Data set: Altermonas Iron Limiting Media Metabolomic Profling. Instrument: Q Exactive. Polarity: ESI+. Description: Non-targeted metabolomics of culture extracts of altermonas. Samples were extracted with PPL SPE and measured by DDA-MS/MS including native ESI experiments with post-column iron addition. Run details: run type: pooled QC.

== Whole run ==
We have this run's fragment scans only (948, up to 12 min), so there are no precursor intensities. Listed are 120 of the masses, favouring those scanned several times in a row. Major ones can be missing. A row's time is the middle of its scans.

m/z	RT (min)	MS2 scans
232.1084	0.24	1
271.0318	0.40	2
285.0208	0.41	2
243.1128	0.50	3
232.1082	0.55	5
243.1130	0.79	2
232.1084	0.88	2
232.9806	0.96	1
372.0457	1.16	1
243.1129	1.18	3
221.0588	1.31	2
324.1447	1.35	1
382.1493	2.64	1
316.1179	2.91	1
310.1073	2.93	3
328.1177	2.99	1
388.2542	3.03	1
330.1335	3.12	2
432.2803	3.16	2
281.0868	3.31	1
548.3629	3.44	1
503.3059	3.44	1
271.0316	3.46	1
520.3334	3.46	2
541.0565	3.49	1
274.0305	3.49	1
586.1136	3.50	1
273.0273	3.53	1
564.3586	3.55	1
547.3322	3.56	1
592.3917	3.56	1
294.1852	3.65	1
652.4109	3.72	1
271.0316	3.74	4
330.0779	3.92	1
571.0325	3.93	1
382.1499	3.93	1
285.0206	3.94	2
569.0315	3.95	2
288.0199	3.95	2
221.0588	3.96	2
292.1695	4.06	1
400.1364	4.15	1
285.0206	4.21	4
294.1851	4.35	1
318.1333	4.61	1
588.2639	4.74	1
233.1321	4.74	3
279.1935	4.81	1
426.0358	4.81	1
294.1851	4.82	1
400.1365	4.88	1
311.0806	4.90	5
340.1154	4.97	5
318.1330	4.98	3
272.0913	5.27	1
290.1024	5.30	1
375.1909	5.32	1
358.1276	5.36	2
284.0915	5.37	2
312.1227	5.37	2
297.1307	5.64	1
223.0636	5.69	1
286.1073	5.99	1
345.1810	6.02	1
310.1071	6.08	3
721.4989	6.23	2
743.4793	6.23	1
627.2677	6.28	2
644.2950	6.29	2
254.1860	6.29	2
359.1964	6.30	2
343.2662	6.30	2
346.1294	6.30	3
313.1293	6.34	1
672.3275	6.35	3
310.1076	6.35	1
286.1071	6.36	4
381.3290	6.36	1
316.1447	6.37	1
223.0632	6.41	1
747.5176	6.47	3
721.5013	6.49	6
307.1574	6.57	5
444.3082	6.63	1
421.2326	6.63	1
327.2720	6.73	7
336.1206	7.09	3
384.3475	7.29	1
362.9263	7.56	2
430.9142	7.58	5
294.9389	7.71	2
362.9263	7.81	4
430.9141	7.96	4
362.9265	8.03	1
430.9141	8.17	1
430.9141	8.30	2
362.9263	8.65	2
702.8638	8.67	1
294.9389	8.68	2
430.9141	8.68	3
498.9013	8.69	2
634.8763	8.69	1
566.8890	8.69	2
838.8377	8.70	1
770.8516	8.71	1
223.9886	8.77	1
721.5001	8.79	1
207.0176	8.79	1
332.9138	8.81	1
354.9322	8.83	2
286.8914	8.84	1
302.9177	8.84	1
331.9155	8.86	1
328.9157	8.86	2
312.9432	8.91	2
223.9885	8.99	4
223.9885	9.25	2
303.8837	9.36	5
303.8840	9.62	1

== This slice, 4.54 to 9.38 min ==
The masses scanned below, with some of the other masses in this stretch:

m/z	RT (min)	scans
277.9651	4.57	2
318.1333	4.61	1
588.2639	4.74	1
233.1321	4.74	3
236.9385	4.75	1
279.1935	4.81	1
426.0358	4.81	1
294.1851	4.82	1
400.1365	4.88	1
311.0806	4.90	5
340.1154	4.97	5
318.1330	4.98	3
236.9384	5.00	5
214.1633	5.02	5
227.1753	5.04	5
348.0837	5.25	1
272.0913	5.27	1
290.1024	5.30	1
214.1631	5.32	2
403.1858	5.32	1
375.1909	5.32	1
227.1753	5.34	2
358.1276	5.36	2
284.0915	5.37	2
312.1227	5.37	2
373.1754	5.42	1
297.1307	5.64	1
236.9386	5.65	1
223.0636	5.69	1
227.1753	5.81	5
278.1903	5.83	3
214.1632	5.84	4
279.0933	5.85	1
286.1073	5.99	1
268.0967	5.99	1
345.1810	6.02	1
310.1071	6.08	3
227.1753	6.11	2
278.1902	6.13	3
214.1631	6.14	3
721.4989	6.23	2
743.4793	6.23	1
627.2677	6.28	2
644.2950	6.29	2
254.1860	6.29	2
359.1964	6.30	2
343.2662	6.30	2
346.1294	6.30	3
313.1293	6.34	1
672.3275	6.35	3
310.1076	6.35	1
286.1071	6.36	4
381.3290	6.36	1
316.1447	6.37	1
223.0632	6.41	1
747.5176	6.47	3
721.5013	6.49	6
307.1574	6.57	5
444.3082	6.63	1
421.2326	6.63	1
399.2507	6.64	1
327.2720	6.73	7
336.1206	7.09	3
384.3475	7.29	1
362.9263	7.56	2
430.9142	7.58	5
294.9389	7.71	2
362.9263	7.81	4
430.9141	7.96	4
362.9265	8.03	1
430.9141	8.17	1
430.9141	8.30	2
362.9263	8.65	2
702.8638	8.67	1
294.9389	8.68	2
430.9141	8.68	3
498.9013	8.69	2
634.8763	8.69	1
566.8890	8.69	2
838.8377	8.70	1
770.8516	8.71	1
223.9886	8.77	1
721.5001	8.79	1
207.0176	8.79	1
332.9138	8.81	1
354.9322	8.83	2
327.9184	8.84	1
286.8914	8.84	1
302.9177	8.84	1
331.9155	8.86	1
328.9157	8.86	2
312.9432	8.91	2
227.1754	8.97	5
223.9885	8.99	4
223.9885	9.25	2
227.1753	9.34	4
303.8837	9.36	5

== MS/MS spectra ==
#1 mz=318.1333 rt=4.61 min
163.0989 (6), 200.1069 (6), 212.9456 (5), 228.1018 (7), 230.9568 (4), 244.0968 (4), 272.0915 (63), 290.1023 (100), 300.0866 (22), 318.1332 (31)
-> C17H20NO5+; most likely C17H19NO5 as [M+H]+. No structure assigned.
Peak assignments: m/z 200.1069 C13H14NO+ loss of C4H6O4; m/z 228.1018 C14H14NO2+ loss of C3H6O3; m/z 244.0968 C14H14NO3+ loss of C3H6O2; m/z 272.0915 C15H14NO4+ loss of C2H6O; m/z 290.1023 C15H16NO5+ loss of C2H4; m/z 318.1332 precursor

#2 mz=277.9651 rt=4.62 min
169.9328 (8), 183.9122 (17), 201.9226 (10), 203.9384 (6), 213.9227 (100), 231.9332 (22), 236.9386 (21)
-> Reads as inorganic or metal-containing ion.

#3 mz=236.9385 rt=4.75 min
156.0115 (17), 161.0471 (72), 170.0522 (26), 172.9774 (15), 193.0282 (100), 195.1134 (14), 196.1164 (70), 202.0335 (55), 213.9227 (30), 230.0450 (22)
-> Reads as inorganic or metal-containing ion. A better scan would help confirm this.

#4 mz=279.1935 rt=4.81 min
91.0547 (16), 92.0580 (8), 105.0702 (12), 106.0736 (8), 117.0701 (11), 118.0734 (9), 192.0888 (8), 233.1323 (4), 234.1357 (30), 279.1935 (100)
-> Mass differences fit C2H7N to 234.1357.

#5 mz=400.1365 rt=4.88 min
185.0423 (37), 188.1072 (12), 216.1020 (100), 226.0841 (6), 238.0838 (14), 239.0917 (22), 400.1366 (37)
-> C19H23NNaO7+; most likely C19H23NO7 as [M+Na]+. No structure assigned.
Peak assignments: m/z 185.0423 C6H10NaO5+; m/z 188.1072 C12H14NO+; m/z 216.1020 C13H14NO2+ loss of C6H9NaO5; m/z 226.0841 C12H13NNaO2+ loss of C7H10O5; m/z 238.0838 C13H13NNaO2+ loss of C6H10O5; m/z 239.0917 C12H15O5+ loss of C7H8NNaO2; m/z 400.1366 precursor

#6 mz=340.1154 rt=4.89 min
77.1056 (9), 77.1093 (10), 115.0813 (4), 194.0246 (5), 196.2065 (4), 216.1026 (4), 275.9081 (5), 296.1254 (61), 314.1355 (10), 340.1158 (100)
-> C17H19NNaO5+; most likely C17H19NO5 as [M+Na]+. No structure assigned. This ion alone may not settle the call.
Peak assignments: m/z 216.1026 C13H14NO2+ loss of C4H5NaO3; m/z 296.1254 C16H19NNaO3+ loss of CO2; m/z 340.1158 precursor

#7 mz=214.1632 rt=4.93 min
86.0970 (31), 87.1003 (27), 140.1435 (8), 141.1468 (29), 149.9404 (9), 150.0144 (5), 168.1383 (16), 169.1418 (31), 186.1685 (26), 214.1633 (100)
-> Mass differences fit CO to 186.1685, CH3NO to 169.1418. Low-mass fragments fit 140.1435 C9H18N+, 86.0970 C5H12N+.

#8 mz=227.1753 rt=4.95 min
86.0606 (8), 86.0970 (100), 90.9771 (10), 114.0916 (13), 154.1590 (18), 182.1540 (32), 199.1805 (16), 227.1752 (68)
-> C12H23N2O2+; most likely C12H22N2O2 as [M+H]+. No structure assigned. Class: Carboxylic acids and derivatives.
Peak assignments: m/z 86.0606 C4H8NO+ loss of C8H15NO; m/z 86.0970 C5H12N+ loss of C7H11NO2; m/z 114.0916 C6H12NO+ loss of C6H11NO; m/z 154.1590 C10H20N+ loss of C2H3NO2; m/z 182.1540 C11H20NO+ loss of CH3NO; m/z 199.1805 C11H23N2O+ loss of CO; m/z 227.1752 precursor
Ranked candidates for C12H22N2O2 [M+H]+: Cyclo(L-leucyl-leucyl), CC(C)CC1NC(=O)C(CC(C)C)NC1=O, p=42%; Cyclo-(Leu-Ile), CCC(C)C1N=C(O)C(CC(C)C)N=C1O, p=10%; cyclo(L-isoleucyl-isoleucyl), CCC(C)C1NC(=O)C(C(C)CC)NC1=O, p=6%; something else, p=42%

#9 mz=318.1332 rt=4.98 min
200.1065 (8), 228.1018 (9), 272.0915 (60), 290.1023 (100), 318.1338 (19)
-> Elutes with scan 6, and the two masses fit one molecule, C17H19NO5, as [M+Na]+ there and [M+H]+ here. The ion is then C17H20NO5+.
Peak assignments: m/z 228.1018 C14H14NO2+ loss of C3H6O3; m/z 272.0915 C15H14NO4+ loss of C2H6O; m/z 290.1023 C15H16NO5+ loss of C2H4; m/z 318.1338 precursor

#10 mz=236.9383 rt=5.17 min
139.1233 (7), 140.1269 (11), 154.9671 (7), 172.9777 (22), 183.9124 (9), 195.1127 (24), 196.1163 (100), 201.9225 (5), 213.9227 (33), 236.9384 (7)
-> Reads as inorganic or metal-containing ion.

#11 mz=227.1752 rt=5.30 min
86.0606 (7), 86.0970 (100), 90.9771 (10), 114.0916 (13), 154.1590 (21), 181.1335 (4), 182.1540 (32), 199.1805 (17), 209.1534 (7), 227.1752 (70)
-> C12H23N2O2+; most likely C12H22N2O2 as [M+H]+. No structure assigned. Class: Carboxylic acids and derivatives.
Peak assignments: m/z 86.0606 C4H8NO+ loss of C8H15NO; m/z 86.0970 C5H12N+ loss of C7H11NO2; m/z 114.0916 C6H12NO+ loss of C6H11NO; m/z 154.1590 C10H20N+ loss of C2H3NO2; m/z 181.1335 C10H17N2O+ loss of C2H6O; m/z 182.1540 C11H20NO+ loss of CH3NO; m/z 199.1805 C11H23N2O+ loss of CO; m/z 227.1752 precursor
Ranked candidates for C12H22N2O2 [M+H]+: Cyclo(L-leucyl-leucyl), CC(C)CC1NC(=O)C(CC(C)C)NC1=O, p=42%; Cyclo-(Leu-Ile), CCC(C)C1N=C(O)C(CC(C)C)N=C1O, p=10%; cyclo(L-isoleucyl-isoleucyl), CCC(C)C1NC(=O)C(C(C)CC)NC1=O, p=6%; something else, p=42%

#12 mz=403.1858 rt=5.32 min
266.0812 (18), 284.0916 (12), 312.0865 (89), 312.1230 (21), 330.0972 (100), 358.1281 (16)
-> Mass differences fit C2H7N to 358.1281, C3H9NO2 to 312.1230.

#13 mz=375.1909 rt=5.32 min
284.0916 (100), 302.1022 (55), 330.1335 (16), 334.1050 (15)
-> Ion formula probably C20H27N2O5+. Much of the strong signal is not assigned to this ion.

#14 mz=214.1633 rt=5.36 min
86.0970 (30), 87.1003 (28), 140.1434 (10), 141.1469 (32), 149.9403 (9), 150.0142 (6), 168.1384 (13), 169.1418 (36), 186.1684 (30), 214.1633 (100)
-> Mass differences fit CO to 186.1684, CH3NO to 169.1418. Low-mass fragments fit 140.1434 C9H18N+, 86.0970 C5H12N+.

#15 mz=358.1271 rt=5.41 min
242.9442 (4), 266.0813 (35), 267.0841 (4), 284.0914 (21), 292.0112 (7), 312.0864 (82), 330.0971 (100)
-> C19H20NO6+; most likely C19H19NO6 as [M+H]+. No structure assigned.
Peak assignments: m/z 266.0813 C16H12NO3+ loss of C3H8O3; m/z 284.0914 C16H14NO4+ loss of C3H6O2; m/z 312.0864 C17H14NO5+ loss of C2H6O; m/z 330.0971 C17H16NO6+ loss of C2H4
Ranked candidates for C19H19NO6 [M+H]+: CCOC(=O)c1cn2c(cc1=O)-c1cc3c(cc1CC2)OCC(O)CO3, p=10%; something else, p=90%

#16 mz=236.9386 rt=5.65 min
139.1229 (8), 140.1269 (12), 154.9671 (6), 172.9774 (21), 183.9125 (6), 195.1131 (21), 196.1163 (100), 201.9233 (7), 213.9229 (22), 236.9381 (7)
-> Reads as inorganic or metal-containing ion.

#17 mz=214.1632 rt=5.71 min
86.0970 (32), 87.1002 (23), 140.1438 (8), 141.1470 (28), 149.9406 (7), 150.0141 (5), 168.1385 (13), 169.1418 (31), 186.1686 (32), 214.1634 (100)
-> Mass differences fit CO to 186.1686, CH3NO to 169.1418. Low-mass fragments fit 140.1438 C9H18N+, 86.0970 C5H12N+.

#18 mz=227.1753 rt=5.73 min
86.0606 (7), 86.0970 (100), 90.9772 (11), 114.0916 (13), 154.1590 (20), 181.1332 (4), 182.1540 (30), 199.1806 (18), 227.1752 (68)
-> C12H23N2O2+; most likely C12H22N2O2 as [M+H]+. No structure assigned. Class: Carboxylic acids and derivatives.
Peak assignments: m/z 86.0606 C4H8NO+ loss of C8H15NO; m/z 86.0970 C5H12N+ loss of C7H11NO2; m/z 114.0916 C6H12NO+ loss of C6H11NO; m/z 154.1590 C10H20N+ loss of C2H3NO2; m/z 181.1332 C10H17N2O+ loss of C2H6O; m/z 182.1540 C11H20NO+ loss of CH3NO; m/z 199.1806 C11H23N2O+ loss of CO; m/z 227.1752 precursor
Ranked candidates for C12H22N2O2 [M+H]+: Cyclo(L-leucyl-leucyl), CC(C)CC1NC(=O)C(CC(C)C)NC1=O, p=42%; Cyclo-(Leu-Ile), CCC(C)C1N=C(O)C(CC(C)C)N=C1O, p=10%; cyclo(L-isoleucyl-isoleucyl), CCC(C)C1NC(=O)C(C(C)CC)NC1=O, p=6%; something else, p=42%

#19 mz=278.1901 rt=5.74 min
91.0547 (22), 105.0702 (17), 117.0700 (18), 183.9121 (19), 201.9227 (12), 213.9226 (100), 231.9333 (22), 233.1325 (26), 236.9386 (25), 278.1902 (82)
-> Composition C20H24N+; not identified further. Much of the strong signal is not assigned to this ion.

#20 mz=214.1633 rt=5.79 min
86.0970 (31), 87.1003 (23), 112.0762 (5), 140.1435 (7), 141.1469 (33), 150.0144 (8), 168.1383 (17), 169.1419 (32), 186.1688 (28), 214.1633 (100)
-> Mass differences fit CO to 186.1688, CH3NO to 169.1419. Low-mass fragments fit 140.1435 C9H18N+, 86.0970 C5H12N+.

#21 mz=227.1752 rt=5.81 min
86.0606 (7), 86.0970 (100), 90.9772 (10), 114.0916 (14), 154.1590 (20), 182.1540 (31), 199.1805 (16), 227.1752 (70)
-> C12H23N2O2+; most likely C12H22N2O2 as [M+H]+. No structure assigned. Class: Carboxylic acids and derivatives.
Peak assignments: m/z 86.0606 C4H8NO+ loss of C8H15NO; m/z 86.0970 C5H12N+ loss of C7H11NO2; m/z 114.0916 C6H12NO+ loss of C6H11NO; m/z 154.1590 C10H20N+ loss of C2H3NO2; m/z 182.1540 C11H20NO+ loss of CH3NO; m/z 199.1805 C11H23N2O+ loss of CO; m/z 227.1752 precursor
Ranked candidates for C12H22N2O2 [M+H]+: Cyclo(L-leucyl-leucyl), CC(C)CC1NC(=O)C(CC(C)C)NC1=O, p=42%; Cyclo-(Leu-Ile), CCC(C)C1N=C(O)C(CC(C)C)N=C1O, p=10%; cyclo(L-isoleucyl-isoleucyl), CCC(C)C1NC(=O)C(C(C)CC)NC1=O, p=6%; something else, p=42%

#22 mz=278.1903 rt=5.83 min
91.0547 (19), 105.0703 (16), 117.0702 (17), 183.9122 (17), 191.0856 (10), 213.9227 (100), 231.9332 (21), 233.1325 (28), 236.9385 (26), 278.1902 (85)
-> Composition C20H24N+; not identified further.

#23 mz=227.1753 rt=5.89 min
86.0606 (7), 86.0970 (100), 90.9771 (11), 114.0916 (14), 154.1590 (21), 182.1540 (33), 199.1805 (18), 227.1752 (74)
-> C12H23N2O2+; most likely C12H22N2O2 as [M+H]+. No structure assigned. Class: Carboxylic acids and derivatives.
Peak assignments: m/z 86.0606 C4H8NO+ loss of C8H15NO; m/z 86.0970 C5H12N+ loss of C7H11NO2; m/z 114.0916 C6H12NO+ loss of C6H11NO; m/z 154.1590 C10H20N+ loss of C2H3NO2; m/z 182.1540 C11H20NO+ loss of CH3NO; m/z 199.1805 C11H23N2O+ loss of CO; m/z 227.1752 precursor
Ranked candidates for C12H22N2O2 [M+H]+: Cyclo(L-leucyl-leucyl), CC(C)CC1NC(=O)C(CC(C)C)NC1=O, p=42%; Cyclo-(Leu-Ile), CCC(C)C1N=C(O)C(CC(C)C)N=C1O, p=10%; cyclo(L-isoleucyl-isoleucyl), CCC(C)C1NC(=O)C(C(C)CC)NC1=O, p=6%; something else, p=42%

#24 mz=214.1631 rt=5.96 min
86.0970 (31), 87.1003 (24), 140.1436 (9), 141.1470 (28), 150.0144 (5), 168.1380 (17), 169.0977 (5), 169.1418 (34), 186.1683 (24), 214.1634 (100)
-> Mass differences fit CO to 186.1683, CH3NO to 169.1418. Low-mass fragments fit 140.1436 C9H18N+, 86.0970 C5H12N+.

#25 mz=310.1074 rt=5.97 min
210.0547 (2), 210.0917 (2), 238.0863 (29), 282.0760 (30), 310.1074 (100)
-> Ion formula probably C18H16NO4+.
Peak assignments: m/z 210.0547 C13H8NO2+ loss of C5H8O2; m/z 210.0917 C14H12NO+ loss of C4H4O3; m/z 238.0863 C15H12NO2+ loss of C3H4O2; m/z 282.0760 C16H12NO4+ loss of C2H4; m/z 310.1074 precursor

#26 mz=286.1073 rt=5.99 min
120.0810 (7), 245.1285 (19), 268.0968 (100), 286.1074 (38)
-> Ion formula probably C16H16NO4+. Class: Coumarins and derivatives.
Peak assignments: m/z 120.0810 C8H10N+ loss of C8H6O4; m/z 268.0968 C16H14NO3+ loss of H2O; m/z 286.1074 precursor

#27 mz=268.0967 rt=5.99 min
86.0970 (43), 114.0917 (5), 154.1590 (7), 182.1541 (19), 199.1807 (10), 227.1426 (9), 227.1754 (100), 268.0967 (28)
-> Ion formula probably C16H14NO3+. This ion alone may not settle the call. Much of the strong signal is not assigned to this ion.

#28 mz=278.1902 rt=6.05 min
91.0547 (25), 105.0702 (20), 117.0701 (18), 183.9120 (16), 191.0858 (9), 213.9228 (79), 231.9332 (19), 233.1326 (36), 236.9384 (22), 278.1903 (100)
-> Composition C20H24N+; not identified further.

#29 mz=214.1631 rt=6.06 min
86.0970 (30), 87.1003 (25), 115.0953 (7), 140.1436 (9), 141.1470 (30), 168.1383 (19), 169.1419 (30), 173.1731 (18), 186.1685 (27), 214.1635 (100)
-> Mass differences fit CO to 186.1685, CH3NO to 169.1419. Low-mass fragments fit 140.1436 C9H18N+, 86.0970 C5H12N+.

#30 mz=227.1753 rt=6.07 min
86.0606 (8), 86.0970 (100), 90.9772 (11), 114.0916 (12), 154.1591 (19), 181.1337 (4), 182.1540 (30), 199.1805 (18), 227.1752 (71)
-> Tentatively Cyclo(L-leucyl-leucyl), CC(C)CC1NC(=O)C(CC(C)C)NC1=O or a related isomer (C12H22N2O2, [M+H]+). Class: Carboxylic acids and derivatives.
Peak assignments: m/z 86.0606 C4H8NO+ loss of C8H15NO; m/z 86.0970 C5H12N+ loss of C7H11NO2; m/z 114.0916 C6H12NO+ loss of C6H11NO; m/z 154.1591 C10H20N+ loss of C2H3NO2; m/z 181.1337 C10H17N2O+ loss of C2H6O; m/z 182.1540 C11H20NO+ loss of CH3NO; m/z 199.1805 C11H23N2O+ loss of CO; m/z 227.1752 precursor
Ranked candidates for C12H22N2O2 [M+H]+: Cyclo(L-leucyl-leucyl), CC(C)CC1NC(=O)C(CC(C)C)NC1=O, p=31%; Cyclo-(Leu-Ile), CCC(C)C1N=C(O)C(CC(C)C)N=C1O, p=4%; something else, p=65%

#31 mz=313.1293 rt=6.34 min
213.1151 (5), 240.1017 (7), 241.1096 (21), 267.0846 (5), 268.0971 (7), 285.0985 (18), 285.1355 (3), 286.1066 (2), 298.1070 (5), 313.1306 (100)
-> Candidate ion formulas, none certain: C16H17N4O3+ 0.78. The first would be C16H16N4O3 as [M+H]+. Assuming C16H17N4O3+: assigned ions: 285.1355 C15H17N4O2+, 285.0985 C14H13N4O3+, 241.1096 C13H13N4O+, 240.1017 C15H14NO2+. Mass differences fit CO to 285.1355, C2H4 to 285.0985.

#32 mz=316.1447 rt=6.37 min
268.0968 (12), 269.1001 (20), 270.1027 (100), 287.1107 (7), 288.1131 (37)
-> Candidate ion formulas, none certain: C20H18N3O+ 0.76. The first would be C20H17N3O as [M+H]+. Assuming C20H18N3O+: fragment formulas: 288.1131 C18H14N3O+, 270.1027 C18H12N3+. Mass differences fit C2H4 to 288.1131, C2H6O to 270.1027.

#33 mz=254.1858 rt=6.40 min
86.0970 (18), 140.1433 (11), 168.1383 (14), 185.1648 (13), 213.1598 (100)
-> Candidate ion formulas, none certain: C13H24N3O2+ 0.35. Low-mass fragments fit 140.1433 C9H18N+, 86.0970 C5H12N+.

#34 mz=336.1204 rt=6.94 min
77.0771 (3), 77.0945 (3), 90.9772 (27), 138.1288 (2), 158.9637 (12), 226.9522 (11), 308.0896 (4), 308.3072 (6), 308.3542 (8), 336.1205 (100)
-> Mass differences fit C2H4 to 308.0896. Low-mass fragments fit 138.1288 C9H16N+.

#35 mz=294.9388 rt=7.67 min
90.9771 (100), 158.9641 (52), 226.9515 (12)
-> Reads as salt cluster ion.

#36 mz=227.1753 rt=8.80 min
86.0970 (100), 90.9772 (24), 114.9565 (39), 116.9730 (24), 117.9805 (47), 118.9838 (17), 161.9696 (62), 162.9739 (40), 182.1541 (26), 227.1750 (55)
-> Ion formula probably C12H23N2O2+. Much of the strong signal is not assigned to this ion.

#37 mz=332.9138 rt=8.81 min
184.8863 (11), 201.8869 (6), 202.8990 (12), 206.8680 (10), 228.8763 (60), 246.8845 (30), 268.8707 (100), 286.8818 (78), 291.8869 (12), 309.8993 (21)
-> Reads as inorganic or metal-containing ion.

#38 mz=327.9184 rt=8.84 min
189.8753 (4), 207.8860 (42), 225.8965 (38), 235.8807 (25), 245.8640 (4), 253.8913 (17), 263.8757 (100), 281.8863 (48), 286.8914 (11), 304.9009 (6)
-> Reads as inorganic or metal-containing ion.

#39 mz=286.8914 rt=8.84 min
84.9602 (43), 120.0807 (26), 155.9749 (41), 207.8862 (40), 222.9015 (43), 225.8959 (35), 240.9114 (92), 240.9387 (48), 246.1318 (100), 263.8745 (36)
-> Reads as inorganic or metal-containing ion.

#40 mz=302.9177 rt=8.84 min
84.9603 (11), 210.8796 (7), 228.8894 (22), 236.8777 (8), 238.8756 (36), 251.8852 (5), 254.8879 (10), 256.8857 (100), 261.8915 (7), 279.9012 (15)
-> Reads as inorganic or metal-containing ion.

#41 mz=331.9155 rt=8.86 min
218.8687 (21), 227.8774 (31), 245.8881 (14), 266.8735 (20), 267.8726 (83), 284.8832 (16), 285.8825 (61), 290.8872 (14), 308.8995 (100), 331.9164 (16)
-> Reads as inorganic or metal-containing ion.

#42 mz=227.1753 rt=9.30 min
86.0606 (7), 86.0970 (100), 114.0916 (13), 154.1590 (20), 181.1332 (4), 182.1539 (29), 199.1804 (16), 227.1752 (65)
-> Tentatively Cyclo(L-leucyl-leucyl), CC(C)CC1NC(=O)C(CC(C)C)NC1=O or a related isomer (C12H22N2O2, [M+H]+). Class: Carboxylic acids and derivatives.
Peak assignments: m/z 86.0606 C4H8NO+ loss of C8H15NO; m/z 86.0970 C5H12N+ loss of C7H11NO2; m/z 114.0916 C6H12NO+ loss of C6H11NO; m/z 154.1590 C10H20N+ loss of C2H3NO2; m/z 181.1332 C10H17N2O+ loss of C2H6O; m/z 182.1539 C11H20NO+ loss of CH3NO; m/z 199.1804 C11H23N2O+ loss of CO; m/z 227.1752 precursor
Ranked candidates for C12H22N2O2 [M+H]+: Cyclo(L-leucyl-leucyl), CC(C)CC1NC(=O)C(CC(C)C)NC1=O, p=31%; Cyclo-(Leu-Ile), CCC(C)C1N=C(O)C(CC(C)C)N=C1O, p=4%; something else, p=65%

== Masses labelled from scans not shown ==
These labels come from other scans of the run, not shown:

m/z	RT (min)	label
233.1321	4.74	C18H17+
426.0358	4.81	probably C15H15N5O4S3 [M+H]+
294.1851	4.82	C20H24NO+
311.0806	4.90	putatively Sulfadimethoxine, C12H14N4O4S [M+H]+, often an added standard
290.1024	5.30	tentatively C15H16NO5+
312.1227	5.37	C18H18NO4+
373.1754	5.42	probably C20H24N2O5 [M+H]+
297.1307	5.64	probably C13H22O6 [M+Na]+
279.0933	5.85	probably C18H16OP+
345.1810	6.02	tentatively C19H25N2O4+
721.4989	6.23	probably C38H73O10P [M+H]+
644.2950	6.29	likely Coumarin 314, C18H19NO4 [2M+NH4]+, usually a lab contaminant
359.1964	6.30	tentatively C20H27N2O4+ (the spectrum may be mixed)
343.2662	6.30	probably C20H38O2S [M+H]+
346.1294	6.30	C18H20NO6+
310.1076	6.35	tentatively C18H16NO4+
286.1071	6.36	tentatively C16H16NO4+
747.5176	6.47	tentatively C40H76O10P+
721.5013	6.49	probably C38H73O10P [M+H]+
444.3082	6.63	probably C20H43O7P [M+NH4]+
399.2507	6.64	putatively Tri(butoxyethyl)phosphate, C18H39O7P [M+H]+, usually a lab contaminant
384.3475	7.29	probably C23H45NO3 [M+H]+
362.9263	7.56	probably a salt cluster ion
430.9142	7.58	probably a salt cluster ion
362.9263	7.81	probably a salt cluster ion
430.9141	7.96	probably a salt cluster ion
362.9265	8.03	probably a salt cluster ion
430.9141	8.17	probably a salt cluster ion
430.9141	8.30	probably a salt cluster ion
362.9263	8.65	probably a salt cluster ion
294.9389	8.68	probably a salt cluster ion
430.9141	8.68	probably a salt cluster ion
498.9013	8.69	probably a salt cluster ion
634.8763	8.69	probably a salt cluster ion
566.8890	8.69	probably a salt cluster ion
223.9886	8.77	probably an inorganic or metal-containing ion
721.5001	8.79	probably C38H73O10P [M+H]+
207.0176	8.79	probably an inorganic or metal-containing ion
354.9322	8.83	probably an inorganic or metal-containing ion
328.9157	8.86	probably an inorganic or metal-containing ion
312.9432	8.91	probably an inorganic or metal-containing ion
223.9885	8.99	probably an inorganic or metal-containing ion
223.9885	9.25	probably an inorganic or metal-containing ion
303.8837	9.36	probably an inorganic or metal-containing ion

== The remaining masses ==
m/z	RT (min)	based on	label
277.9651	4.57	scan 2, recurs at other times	probably an inorganic or metal-containing ion (perhaps background, or a peak's tail)
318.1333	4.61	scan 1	probably C17H19NO5 [M+H]+
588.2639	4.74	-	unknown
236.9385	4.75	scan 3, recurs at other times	probably an inorganic or metal-containing ion (perhaps background, or a peak's tail)
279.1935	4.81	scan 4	unknown
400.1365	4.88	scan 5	probably C19H23NO7 [M+Na]+
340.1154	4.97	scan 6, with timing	probably [M+Na]+ of the molecule that gives 318.1330 (C17H19NO5)
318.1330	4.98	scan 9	probably C17H19NO5 [M+H]+
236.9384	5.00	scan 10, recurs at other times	probably an inorganic or metal-containing ion (perhaps background, or a peak's tail)
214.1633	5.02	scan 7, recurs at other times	unknown (perhaps background, or a peak's tail)
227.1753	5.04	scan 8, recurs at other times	probably C12H22N2O2 [M+H]+ (perhaps background, or a peak's tail)
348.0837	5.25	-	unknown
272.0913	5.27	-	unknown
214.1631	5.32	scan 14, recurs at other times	unknown (perhaps background, or a peak's tail)
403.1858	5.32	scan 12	unknown
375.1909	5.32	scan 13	tentatively C20H27N2O5+ (the spectrum may be mixed)
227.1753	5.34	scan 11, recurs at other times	probably C12H22N2O2 [M+H]+ (perhaps background, or a peak's tail)
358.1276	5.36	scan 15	probably C19H19NO6 [M+H]+
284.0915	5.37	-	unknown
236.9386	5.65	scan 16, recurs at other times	probably an inorganic or metal-containing ion (perhaps background, or a peak's tail)
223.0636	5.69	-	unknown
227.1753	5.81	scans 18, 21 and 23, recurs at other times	probably C12H22N2O2 [M+H]+ (perhaps background, or a peak's tail)
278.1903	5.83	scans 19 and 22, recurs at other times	probably C20H24N+ (the spectrum may be mixed) (perhaps background, or a peak's tail)
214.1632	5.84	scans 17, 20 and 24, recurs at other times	unknown (perhaps background, or a peak's tail)
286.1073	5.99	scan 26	tentatively C16H16NO4+
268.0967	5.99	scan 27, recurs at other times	tentatively C16H14NO3+ (the spectrum may be mixed) (perhaps background, or a peak's tail)
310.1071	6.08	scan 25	tentatively C18H16NO4+
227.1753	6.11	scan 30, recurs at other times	tentatively Cyclo(L-leucyl-leucyl) or an isomer, C12H22N2O2 [M+H]+ (perhaps background, or a peak's tail)
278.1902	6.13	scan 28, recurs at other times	probably C20H24N+ (perhaps background, or a peak's tail)
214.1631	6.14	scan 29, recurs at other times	unknown (perhaps background, or a peak's tail)
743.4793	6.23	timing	probably [M+Na]+ of the molecule that gives 721.4989 (C38H73O10P)
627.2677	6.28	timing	probably [2M+H]+ of the molecule that gives 644.2950 (likely Coumarin 314), usually a lab contaminant
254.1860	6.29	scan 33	unknown
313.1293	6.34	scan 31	unknown
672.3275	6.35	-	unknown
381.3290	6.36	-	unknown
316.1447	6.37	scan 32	unknown
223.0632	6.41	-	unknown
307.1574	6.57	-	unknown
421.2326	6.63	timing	probably [M+Na]+ of the molecule that gives 399.2507 (putatively Tri(butoxyethyl)phosphate), usually a lab contaminant
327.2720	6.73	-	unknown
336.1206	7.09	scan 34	unknown
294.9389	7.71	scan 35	probably a salt cluster ion
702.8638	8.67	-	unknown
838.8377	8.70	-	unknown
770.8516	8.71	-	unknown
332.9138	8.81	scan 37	probably an inorganic or metal-containing ion
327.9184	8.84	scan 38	probably an inorganic or metal-containing ion
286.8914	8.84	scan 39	probably an inorganic or metal-containing ion
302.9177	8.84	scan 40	probably an inorganic or metal-containing ion
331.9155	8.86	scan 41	probably an inorganic or metal-containing ion
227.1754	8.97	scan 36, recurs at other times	tentatively C12H23N2O2+ (the spectrum may be mixed) (perhaps background, or a peak's tail)
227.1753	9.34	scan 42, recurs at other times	tentatively Cyclo(L-leucyl-leucyl) or an isomer, C12H22N2O2 [M+H]+ (perhaps background, or a peak's tail)

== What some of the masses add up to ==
- At 4.98 min, 2 masses probably come from one molecule, C17H19NO5: 318.1330 [M+H]+ and 340.1154 [M+Na]+.
- At 6.23 min, 2 masses probably come from one molecule, C38H73O10P: 721.4989 [M+H]+ and 743.4793 [M+Na]+.
- At 6.29 min, 2 masses probably come from one molecule, likely Coumarin 314 (C18H19NO4), usually a lab contaminant: 644.2950 [2M+NH4]+ and 627.2677 [2M+H]+.
- At 6.64 min, 2 masses probably come from one molecule, putatively Tri(butoxyethyl)phosphate (C18H39O7P), usually a lab contaminant: 399.2507 [M+H]+ and 421.2326 [M+Na]+.